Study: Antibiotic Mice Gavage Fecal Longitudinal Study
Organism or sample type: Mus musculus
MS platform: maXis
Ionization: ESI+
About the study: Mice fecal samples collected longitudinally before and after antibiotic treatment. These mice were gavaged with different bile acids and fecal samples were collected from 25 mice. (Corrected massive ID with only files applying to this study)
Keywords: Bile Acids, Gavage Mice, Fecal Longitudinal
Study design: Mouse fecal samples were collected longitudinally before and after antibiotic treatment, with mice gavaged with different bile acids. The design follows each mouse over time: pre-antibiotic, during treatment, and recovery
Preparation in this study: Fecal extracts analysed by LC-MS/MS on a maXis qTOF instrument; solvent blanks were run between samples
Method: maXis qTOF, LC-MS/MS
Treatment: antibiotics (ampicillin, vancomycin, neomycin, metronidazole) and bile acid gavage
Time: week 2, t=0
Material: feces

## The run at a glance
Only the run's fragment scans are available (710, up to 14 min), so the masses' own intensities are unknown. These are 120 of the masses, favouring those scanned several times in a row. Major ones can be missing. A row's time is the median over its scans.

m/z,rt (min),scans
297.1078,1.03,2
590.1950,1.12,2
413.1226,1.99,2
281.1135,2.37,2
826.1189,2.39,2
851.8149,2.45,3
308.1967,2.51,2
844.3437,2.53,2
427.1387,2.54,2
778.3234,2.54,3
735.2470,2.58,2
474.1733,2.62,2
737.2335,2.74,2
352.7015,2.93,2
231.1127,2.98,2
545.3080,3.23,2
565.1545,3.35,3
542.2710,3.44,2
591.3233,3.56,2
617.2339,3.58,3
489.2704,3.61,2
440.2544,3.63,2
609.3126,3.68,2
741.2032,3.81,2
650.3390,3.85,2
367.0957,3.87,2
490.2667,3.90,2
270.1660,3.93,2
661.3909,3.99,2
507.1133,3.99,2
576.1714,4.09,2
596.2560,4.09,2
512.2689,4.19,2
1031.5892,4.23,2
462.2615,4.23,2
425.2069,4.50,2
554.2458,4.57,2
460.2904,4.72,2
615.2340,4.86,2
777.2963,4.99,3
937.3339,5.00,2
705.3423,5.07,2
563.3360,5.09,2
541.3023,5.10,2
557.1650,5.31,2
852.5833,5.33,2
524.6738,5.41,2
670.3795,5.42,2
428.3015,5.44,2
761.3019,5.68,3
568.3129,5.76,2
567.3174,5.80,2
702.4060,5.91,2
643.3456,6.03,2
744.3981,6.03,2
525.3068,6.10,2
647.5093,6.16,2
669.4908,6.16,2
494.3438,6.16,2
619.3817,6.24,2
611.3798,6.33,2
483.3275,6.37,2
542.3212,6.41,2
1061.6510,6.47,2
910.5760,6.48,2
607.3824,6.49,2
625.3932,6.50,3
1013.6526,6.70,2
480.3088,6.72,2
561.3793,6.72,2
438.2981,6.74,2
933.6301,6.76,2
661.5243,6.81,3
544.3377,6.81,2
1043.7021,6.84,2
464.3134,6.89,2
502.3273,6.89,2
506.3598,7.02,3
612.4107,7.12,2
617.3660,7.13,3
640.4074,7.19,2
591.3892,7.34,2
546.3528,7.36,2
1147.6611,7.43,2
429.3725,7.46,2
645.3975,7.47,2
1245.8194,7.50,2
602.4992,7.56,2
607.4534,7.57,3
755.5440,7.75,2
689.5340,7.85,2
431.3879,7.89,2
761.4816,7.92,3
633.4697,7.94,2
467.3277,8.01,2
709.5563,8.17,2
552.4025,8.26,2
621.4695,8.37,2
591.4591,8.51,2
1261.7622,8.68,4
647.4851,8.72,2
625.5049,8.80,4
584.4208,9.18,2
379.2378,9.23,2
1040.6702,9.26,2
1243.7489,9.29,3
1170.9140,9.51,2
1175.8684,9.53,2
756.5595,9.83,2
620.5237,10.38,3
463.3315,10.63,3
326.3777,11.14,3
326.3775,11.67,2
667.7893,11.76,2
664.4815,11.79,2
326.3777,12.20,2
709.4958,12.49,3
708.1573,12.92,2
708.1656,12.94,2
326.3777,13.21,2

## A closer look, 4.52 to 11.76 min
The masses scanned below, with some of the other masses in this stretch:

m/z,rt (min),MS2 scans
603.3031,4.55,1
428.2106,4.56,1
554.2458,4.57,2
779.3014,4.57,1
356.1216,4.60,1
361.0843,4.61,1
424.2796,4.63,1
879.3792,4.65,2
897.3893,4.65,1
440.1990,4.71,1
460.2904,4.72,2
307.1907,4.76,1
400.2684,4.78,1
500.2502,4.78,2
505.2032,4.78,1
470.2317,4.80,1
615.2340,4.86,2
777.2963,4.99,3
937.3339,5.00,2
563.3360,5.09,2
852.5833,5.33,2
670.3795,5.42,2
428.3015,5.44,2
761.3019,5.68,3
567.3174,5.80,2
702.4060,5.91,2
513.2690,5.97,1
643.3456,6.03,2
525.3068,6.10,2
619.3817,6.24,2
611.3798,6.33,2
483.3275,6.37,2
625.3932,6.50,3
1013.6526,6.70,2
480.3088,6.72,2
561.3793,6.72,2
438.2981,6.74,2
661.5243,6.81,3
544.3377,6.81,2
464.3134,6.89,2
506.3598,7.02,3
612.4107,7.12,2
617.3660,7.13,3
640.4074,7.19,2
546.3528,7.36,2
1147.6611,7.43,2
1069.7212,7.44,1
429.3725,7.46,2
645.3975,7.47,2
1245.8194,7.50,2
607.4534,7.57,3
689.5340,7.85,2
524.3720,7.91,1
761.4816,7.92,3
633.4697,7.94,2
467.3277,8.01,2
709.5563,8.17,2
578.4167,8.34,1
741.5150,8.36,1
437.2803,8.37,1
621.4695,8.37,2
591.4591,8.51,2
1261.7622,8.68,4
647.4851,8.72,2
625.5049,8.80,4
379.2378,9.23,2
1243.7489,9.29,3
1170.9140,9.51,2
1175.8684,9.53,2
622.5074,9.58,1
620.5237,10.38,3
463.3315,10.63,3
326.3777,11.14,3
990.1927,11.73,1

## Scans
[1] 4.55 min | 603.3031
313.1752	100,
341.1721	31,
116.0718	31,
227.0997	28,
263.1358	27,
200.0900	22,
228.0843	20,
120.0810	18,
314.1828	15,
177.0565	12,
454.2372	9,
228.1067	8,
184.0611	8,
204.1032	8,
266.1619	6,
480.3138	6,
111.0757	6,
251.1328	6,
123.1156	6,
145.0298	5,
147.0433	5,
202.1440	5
Likely formula C30H42N4O9 ([M+H]+, ion C30H43N4O9+). This scan alone may not settle the call. Confidence 0.88.
Peak formulas, by exact mass:
  m/z 120.0810 C8H10N+
  m/z 147.0433 C9H7O2+
  m/z 177.0565 C13H7N+•
  m/z 184.0611 C8H10NO4+
  m/z 200.0900 C7H12N4O3+•
  m/z 202.1440 C10H20NO3+
  m/z 228.1067 C7H18NO7+
  m/z 263.1358 C9H19N4O5+
  m/z 313.1752 C15H25N2O5+
  m/z 341.1721 C16H25N2O6+

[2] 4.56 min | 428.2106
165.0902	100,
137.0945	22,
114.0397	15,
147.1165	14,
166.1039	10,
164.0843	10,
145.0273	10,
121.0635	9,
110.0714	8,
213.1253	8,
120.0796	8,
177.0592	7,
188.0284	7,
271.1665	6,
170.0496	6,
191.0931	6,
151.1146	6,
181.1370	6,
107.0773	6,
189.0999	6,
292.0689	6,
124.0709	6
Tentative composition C21H34NO6S+. This scan alone may not settle the call. Confidence 0.87.
Peak formulas, by exact mass:
  m/z 147.1165 C11H15+
  m/z 165.0902 C10H13O2+

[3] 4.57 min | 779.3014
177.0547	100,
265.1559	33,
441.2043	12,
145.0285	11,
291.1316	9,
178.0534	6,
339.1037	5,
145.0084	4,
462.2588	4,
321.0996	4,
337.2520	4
Likely formula C40H46N2O14 ([M+H]+, ion C40H47N2O14+). Confidence 0.84. Class: Cinnamic acids and derivatives.
Peak formulas, by exact mass:
  m/z 145.0285 C9H5O2+
  m/z 177.0547 C10H9O3+
  m/z 265.1559 C14H21N2O3+
  m/z 337.2520 C24H33O+

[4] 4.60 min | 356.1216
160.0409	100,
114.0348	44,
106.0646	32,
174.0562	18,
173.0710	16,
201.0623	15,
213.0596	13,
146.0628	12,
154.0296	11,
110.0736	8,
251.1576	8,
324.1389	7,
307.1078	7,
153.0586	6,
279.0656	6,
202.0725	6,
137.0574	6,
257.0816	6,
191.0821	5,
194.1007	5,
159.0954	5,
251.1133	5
Tentative composition C16H17F3N3O3+. Confidence 0.53.
Peak formulas, by exact mass:
  m/z 106.0646 C7H8N+
  m/z 137.0574 C6H8F3+
  m/z 160.0409 C6H7FNO3+
  m/z 174.0562 C7H9FNO3+
  m/z 201.0623 C9H8F3N2+

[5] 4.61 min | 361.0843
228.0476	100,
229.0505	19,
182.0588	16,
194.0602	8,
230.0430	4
Likely formula C17H16N2O5S ([M+H]+, ion C17H17N2O5S+). Confidence 0.79.
Peak formulas, by exact mass:
  m/z 194.0602 C13H8NO+
  m/z 228.0476 C13H10NOS+

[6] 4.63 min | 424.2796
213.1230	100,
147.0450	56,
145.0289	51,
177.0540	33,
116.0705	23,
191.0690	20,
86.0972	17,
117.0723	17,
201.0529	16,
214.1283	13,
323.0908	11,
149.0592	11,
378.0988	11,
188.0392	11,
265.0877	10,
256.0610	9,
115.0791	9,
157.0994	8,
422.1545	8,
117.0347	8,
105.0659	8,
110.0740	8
By mass alone: 116.0705 C5H10NO2+, 105.0659 C3H9N2O2+, 86.0972 C5H12N+.

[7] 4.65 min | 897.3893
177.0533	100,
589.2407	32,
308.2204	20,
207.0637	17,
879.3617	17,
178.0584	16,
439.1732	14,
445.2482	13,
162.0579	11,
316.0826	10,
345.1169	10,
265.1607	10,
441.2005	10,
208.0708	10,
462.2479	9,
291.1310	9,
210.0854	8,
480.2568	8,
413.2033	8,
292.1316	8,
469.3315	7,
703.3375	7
Tentative composition C48H57N4O13+. Another ion of the same compound would help confirm this. Confidence 0.62.
Peak formulas, by exact mass:
  m/z 177.0533 C8H7N3O2+•
  m/z 207.0637 C9H9N3O3+•
  m/z 208.0708 C9H10N3O3+
  m/z 291.1310 C10H19N4O6+
  m/z 316.0826 C16H14NO6+
  m/z 345.1169 C15H21O9+
  m/z 462.2479 C25H36NO7+
  m/z 879.3617 C48H53N3O13+•

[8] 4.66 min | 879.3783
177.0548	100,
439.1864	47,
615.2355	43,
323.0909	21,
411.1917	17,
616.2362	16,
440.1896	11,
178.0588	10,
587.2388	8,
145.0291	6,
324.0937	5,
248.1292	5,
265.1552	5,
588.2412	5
Likely formula C48H54N4O12 ([M+H]+, ion C48H55N4O12+). Confidence 0.74.
Peak formulas, by exact mass:
  m/z 145.0291 C9H5O2+
  m/z 177.0548 C10H9O3+
  m/z 248.1292 C14H18NO3+
  m/z 265.1552 C14H21N2O3+
  m/z 411.1917 C23H27N2O5+
  m/z 439.1864 C24H27N2O6+
  m/z 587.2388 C33H35N2O8+

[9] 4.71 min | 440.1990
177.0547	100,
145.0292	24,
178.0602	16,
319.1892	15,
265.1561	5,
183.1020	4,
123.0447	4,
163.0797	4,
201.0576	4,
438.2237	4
Ranked ion formulas (unconfirmed): C24H30N3O3S+ 0.18.

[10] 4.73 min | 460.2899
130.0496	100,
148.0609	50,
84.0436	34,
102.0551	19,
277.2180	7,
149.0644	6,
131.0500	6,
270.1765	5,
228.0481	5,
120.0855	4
Likely formula C23H41NO8 ([M+H]+, ion C23H42NO8+). Confidence 0.80. Class: Carboxylic acids and derivatives.
Peak formulas, by exact mass:
  m/z 84.0436 C4H6NO+
  m/z 102.0551 C4H8NO2+
  m/z 130.0496 C5H8NO3+
  m/z 148.0609 C5H10NO4+

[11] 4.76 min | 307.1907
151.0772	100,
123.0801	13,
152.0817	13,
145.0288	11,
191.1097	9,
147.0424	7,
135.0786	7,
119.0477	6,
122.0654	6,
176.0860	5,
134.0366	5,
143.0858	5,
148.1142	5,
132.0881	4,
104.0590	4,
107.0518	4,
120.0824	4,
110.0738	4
The ion is C18H27O4+. This scan alone may not settle the call. Much of the strong signal is not assigned to this ion.

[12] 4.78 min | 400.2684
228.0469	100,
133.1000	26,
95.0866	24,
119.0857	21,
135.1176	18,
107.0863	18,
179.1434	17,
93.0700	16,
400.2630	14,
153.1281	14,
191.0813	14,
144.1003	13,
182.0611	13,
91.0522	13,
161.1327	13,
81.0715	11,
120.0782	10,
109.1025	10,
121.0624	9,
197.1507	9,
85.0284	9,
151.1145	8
Tentative composition C21H38NO6+.

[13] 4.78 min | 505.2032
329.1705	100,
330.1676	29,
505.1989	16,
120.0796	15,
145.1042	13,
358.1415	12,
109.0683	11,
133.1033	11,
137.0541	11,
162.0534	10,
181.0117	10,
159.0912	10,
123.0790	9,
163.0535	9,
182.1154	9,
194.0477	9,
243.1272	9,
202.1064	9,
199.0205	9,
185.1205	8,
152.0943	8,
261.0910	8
Neutral losses: C6H8O6 to 329.1705. By mass alone: 159.0912 C10H11N2+.

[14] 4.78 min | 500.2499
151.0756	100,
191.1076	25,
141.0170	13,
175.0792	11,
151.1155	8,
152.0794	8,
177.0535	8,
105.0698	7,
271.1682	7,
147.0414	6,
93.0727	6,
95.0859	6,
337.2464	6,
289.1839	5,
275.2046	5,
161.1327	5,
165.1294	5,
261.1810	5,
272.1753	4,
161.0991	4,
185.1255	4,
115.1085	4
Tentative composition C24H38NO10+. Confidence 0.55.
Peak formulas, by exact mass:
  m/z 95.0859 C7H11+
  m/z 105.0698 C8H9+
  m/z 151.0756 C9H11O2+
  m/z 161.1327 C12H17+
  m/z 177.0535 C10H9O3+
  m/z 191.1076 C12H15O2+
  m/z 271.1682 C18H23O2+

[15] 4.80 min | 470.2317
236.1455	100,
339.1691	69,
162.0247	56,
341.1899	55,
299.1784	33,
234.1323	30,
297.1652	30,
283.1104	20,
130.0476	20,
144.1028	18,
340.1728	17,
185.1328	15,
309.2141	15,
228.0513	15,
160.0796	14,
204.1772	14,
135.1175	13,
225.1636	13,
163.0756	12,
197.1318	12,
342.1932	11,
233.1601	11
Neutral losses: C5H7NO3 to 341.1899. By mass alone: 144.1028 C7H14NO2+, 135.1175 C10H15+.

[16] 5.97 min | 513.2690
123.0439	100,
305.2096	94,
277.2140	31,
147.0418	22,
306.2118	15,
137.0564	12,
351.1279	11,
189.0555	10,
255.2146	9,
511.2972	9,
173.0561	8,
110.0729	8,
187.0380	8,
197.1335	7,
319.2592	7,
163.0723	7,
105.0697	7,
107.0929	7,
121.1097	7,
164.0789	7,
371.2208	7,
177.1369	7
Tentative composition C26H41O10+. Another ion of the same compound would help confirm this. Confidence 0.64.
Peak formulas, by exact mass:
  m/z 105.0697 C8H9+
  m/z 123.0439 C7H7O2+
  m/z 187.0380 C11H7O3+
  m/z 189.0555 C11H9O3+
  m/z 197.1335 C15H17+
  m/z 305.2096 C19H29O3+
  m/z 351.1279 C14H23O10+
  m/z 371.2208 C23H31O4+

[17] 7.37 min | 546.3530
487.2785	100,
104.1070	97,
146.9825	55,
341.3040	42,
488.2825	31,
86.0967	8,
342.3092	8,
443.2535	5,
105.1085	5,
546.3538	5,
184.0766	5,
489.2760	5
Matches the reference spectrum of LPC 18:0: C26H54NO7P, ion [M+Na]+. The spectrum gives chain length, not branching or attachment site. Belongs to lysophosphatidylcholine.
Peak formulas, by exact mass:
  m/z 86.0967 C5H12N+
  m/z 104.1070 C5H14NO+
  m/z 146.9825 C2H5NaO4P+
  m/z 341.3040 C21H41O3+
  m/z 487.2785 C23H45NaO7P+ loss of C3H9N
  m/z 546.3538 C26H54NNaO7P+ precursor

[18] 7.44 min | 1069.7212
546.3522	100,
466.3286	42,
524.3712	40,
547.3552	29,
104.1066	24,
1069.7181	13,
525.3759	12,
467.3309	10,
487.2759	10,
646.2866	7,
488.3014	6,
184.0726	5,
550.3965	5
Comes out with scan 17, and together they fit one molecule, C26H54NO7P, as [M+Na]+ there and [2M+Na]+ here. The ion is then C52H108N2NaO14P2+.

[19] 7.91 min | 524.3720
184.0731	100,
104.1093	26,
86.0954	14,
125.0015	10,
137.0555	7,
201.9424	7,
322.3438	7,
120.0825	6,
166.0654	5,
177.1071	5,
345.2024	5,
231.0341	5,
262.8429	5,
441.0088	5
The ion is C26H55NO7P+. Confidence 0.98. Class: Glycerophospholipids. This scan alone may not settle the call.
Peak formulas, by exact mass:
  m/z 86.0954 C5H12N+
  m/z 166.0654 C12H8N+
  m/z 184.0731 C5H15NO4P+
  m/z 345.2024 C14H34O7P+

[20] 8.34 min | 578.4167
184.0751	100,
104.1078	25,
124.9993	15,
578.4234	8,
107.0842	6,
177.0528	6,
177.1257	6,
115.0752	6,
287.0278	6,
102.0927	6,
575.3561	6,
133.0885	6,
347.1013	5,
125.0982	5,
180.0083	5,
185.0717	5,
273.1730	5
Tentatively the lipid LPC 22:1 or its isomer PC O-22:1 (C30H60NO7P, [M+H]+). Confidence 0.69.
Peak formulas, by exact mass:
  m/z 104.1078 C5H14NO+
  m/z 115.0752 C6H11O2+
  m/z 124.9993 C2H6O4P+
  m/z 184.0751 C12H10NO+
  m/z 578.4234 C30H61NO7P+ precursor

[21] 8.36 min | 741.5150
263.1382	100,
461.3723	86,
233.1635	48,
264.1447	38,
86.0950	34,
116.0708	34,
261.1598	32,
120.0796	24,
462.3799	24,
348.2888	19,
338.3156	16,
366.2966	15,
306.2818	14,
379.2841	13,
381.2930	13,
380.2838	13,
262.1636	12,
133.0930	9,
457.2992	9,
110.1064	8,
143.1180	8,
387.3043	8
Likely formula C42H68N4O7 ([M+H]+, ion C42H69N4O7+). Confidence 0.88.
Peak formulas, by exact mass:
  m/z 116.0708 C5H10NO2+
  m/z 143.1180 C7H15N2O+
  m/z 233.1635 C14H21N2O+
  m/z 261.1598 C15H21N2O2+
  m/z 263.1382 C14H19N2O3+
  m/z 264.1447 C11H22NO6+
  m/z 338.3156 C20H40N3O+
  m/z 348.2888 C22H38NO2+
  m/z 366.2966 C17H40N3O5+
  m/z 380.2838 C25H36N2O+•
  m/z 387.3043 C29H39+
  m/z 457.2992 C22H41N4O6+
  m/z 462.3799 C25H52NO6+

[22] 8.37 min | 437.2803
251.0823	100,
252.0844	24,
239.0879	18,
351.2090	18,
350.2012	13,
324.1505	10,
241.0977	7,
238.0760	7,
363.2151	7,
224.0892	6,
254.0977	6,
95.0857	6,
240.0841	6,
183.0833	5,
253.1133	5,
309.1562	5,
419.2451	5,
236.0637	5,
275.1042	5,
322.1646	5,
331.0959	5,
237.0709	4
Tentative composition C27H37N2O3+. Confidence 0.74.
Peak formulas, by exact mass:
  m/z 95.0857 C7H11+
  m/z 241.0977 C14H13N2O2+
  m/z 251.0823 C15H11N2O2+
  m/z 350.2012 C27H26+•
Structure candidates for C27H36N2O3 [M+H]+, most likely first:
  0.21 COC(C)(C)CCCNc1ccc(NCCCC(C)C)c2c1C(=O)c1ccccc1C2=O
  0.79 other

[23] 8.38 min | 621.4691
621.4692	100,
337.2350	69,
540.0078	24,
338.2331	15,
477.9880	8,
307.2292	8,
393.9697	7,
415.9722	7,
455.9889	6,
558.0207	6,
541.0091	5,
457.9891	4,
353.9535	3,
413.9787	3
Tentative composition C35H66NaO7+.
Peak formulas, by exact mass:
  m/z 337.2350 C18H34NaO4+
  m/z 621.4692 C35H66NaO7+ precursor

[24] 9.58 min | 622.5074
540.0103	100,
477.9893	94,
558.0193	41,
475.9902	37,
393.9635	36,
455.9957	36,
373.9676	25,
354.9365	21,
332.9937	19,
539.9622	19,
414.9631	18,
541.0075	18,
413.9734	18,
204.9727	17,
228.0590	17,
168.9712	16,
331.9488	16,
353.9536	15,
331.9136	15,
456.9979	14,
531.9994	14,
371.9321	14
Not annotated.

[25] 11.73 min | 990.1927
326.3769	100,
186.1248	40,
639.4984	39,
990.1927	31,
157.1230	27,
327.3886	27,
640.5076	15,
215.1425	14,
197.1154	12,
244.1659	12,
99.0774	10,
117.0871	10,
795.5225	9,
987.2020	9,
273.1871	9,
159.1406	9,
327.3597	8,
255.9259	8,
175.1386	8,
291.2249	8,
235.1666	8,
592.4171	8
By mass alone: 157.1230 C9H17O2+.

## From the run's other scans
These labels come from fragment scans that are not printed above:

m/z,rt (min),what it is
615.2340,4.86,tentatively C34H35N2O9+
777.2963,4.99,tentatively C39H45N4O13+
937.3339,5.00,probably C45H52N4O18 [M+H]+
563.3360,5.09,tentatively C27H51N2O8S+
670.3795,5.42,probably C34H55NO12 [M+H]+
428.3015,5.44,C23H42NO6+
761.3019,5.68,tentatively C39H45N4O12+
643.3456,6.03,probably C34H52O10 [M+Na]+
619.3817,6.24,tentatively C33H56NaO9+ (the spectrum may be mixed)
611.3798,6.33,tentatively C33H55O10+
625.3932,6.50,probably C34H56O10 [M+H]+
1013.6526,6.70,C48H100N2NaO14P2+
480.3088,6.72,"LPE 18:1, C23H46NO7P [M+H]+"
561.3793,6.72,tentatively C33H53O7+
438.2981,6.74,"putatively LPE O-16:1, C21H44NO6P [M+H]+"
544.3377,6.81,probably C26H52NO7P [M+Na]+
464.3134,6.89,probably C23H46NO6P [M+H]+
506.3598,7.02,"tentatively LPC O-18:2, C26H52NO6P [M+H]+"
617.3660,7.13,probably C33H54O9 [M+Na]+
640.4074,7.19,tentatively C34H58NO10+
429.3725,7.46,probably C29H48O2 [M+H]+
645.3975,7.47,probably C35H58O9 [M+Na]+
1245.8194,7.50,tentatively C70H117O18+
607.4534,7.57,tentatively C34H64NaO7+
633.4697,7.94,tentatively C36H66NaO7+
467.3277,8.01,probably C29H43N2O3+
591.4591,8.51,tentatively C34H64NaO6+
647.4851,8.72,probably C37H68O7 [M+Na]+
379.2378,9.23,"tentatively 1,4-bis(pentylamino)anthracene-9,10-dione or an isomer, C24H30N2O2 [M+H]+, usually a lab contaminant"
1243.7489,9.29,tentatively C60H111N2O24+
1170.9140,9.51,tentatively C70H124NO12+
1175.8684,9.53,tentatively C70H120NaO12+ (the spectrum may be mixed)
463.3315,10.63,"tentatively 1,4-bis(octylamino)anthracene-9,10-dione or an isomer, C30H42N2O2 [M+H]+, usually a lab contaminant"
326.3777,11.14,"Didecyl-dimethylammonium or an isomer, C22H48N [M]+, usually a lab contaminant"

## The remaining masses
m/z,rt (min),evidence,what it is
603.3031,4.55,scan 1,probably C30H42N4O9 [M+H]+
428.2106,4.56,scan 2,tentatively C21H34NO6S+
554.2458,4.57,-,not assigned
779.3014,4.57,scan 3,probably C40H46N2O14 [M+H]+
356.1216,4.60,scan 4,tentatively C16H17F3N3O3+
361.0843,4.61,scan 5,probably C17H16N2O5S [M+H]+
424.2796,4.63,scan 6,not assigned
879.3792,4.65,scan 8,probably C48H54N4O12 [M+H]+
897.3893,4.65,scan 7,tentatively C48H57N4O13+
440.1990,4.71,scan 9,not assigned
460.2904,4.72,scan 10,probably C23H41NO8 [M+H]+
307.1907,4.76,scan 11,probably C18H27O4+ (the spectrum may be mixed)
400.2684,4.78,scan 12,tentatively C21H38NO6+
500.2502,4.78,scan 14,tentatively C24H38NO10+
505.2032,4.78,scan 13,not assigned
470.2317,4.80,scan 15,not assigned
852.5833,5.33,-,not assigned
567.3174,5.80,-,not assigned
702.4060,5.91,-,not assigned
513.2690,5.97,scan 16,tentatively C26H41O10+
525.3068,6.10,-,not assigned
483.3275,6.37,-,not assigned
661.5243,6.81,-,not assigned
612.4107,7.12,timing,probably [M+NH4]+ of the molecule that gives 617.3660 (C33H54O9)
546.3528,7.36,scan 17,"putatively LPC 18:0, C26H54NO7P [M+Na]+"
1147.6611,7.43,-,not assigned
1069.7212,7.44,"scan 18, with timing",probably [2M+Na]+ of the molecule that gives 546.3528 (putatively LPC 18:0)
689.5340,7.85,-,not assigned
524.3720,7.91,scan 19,probably C26H55NO7P+
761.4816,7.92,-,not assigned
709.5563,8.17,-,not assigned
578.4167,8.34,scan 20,"tentatively LPC 22:1 or its isomer PC O-22:1, C30H60NO7P [M+H]+"
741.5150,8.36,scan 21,probably C42H68N4O7 [M+H]+
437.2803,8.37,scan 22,tentatively C27H37N2O3+
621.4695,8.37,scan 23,tentatively C35H66NaO7+
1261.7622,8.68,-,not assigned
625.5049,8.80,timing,probably [M+H]+ of the molecule that gives 647.4851 (C37H68O7)
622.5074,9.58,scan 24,not assigned
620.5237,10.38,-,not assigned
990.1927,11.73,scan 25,not assigned

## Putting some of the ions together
- At 7.13 min, 2 masses probably come from one molecule, C33H54O9: 617.3660 [M+Na]+ and 612.4107 [M+NH4]+.
- At 7.36 min, 2 masses probably come from one molecule, putatively LPC 18:0 (C26H54NO7P): 546.3528 [M+Na]+ and 1069.7212 [2M+Na]+.
- At 8.72 min, 2 masses probably come from one molecule, C37H68O7: 647.4851 [M+Na]+ and 625.5049 [M+H]+.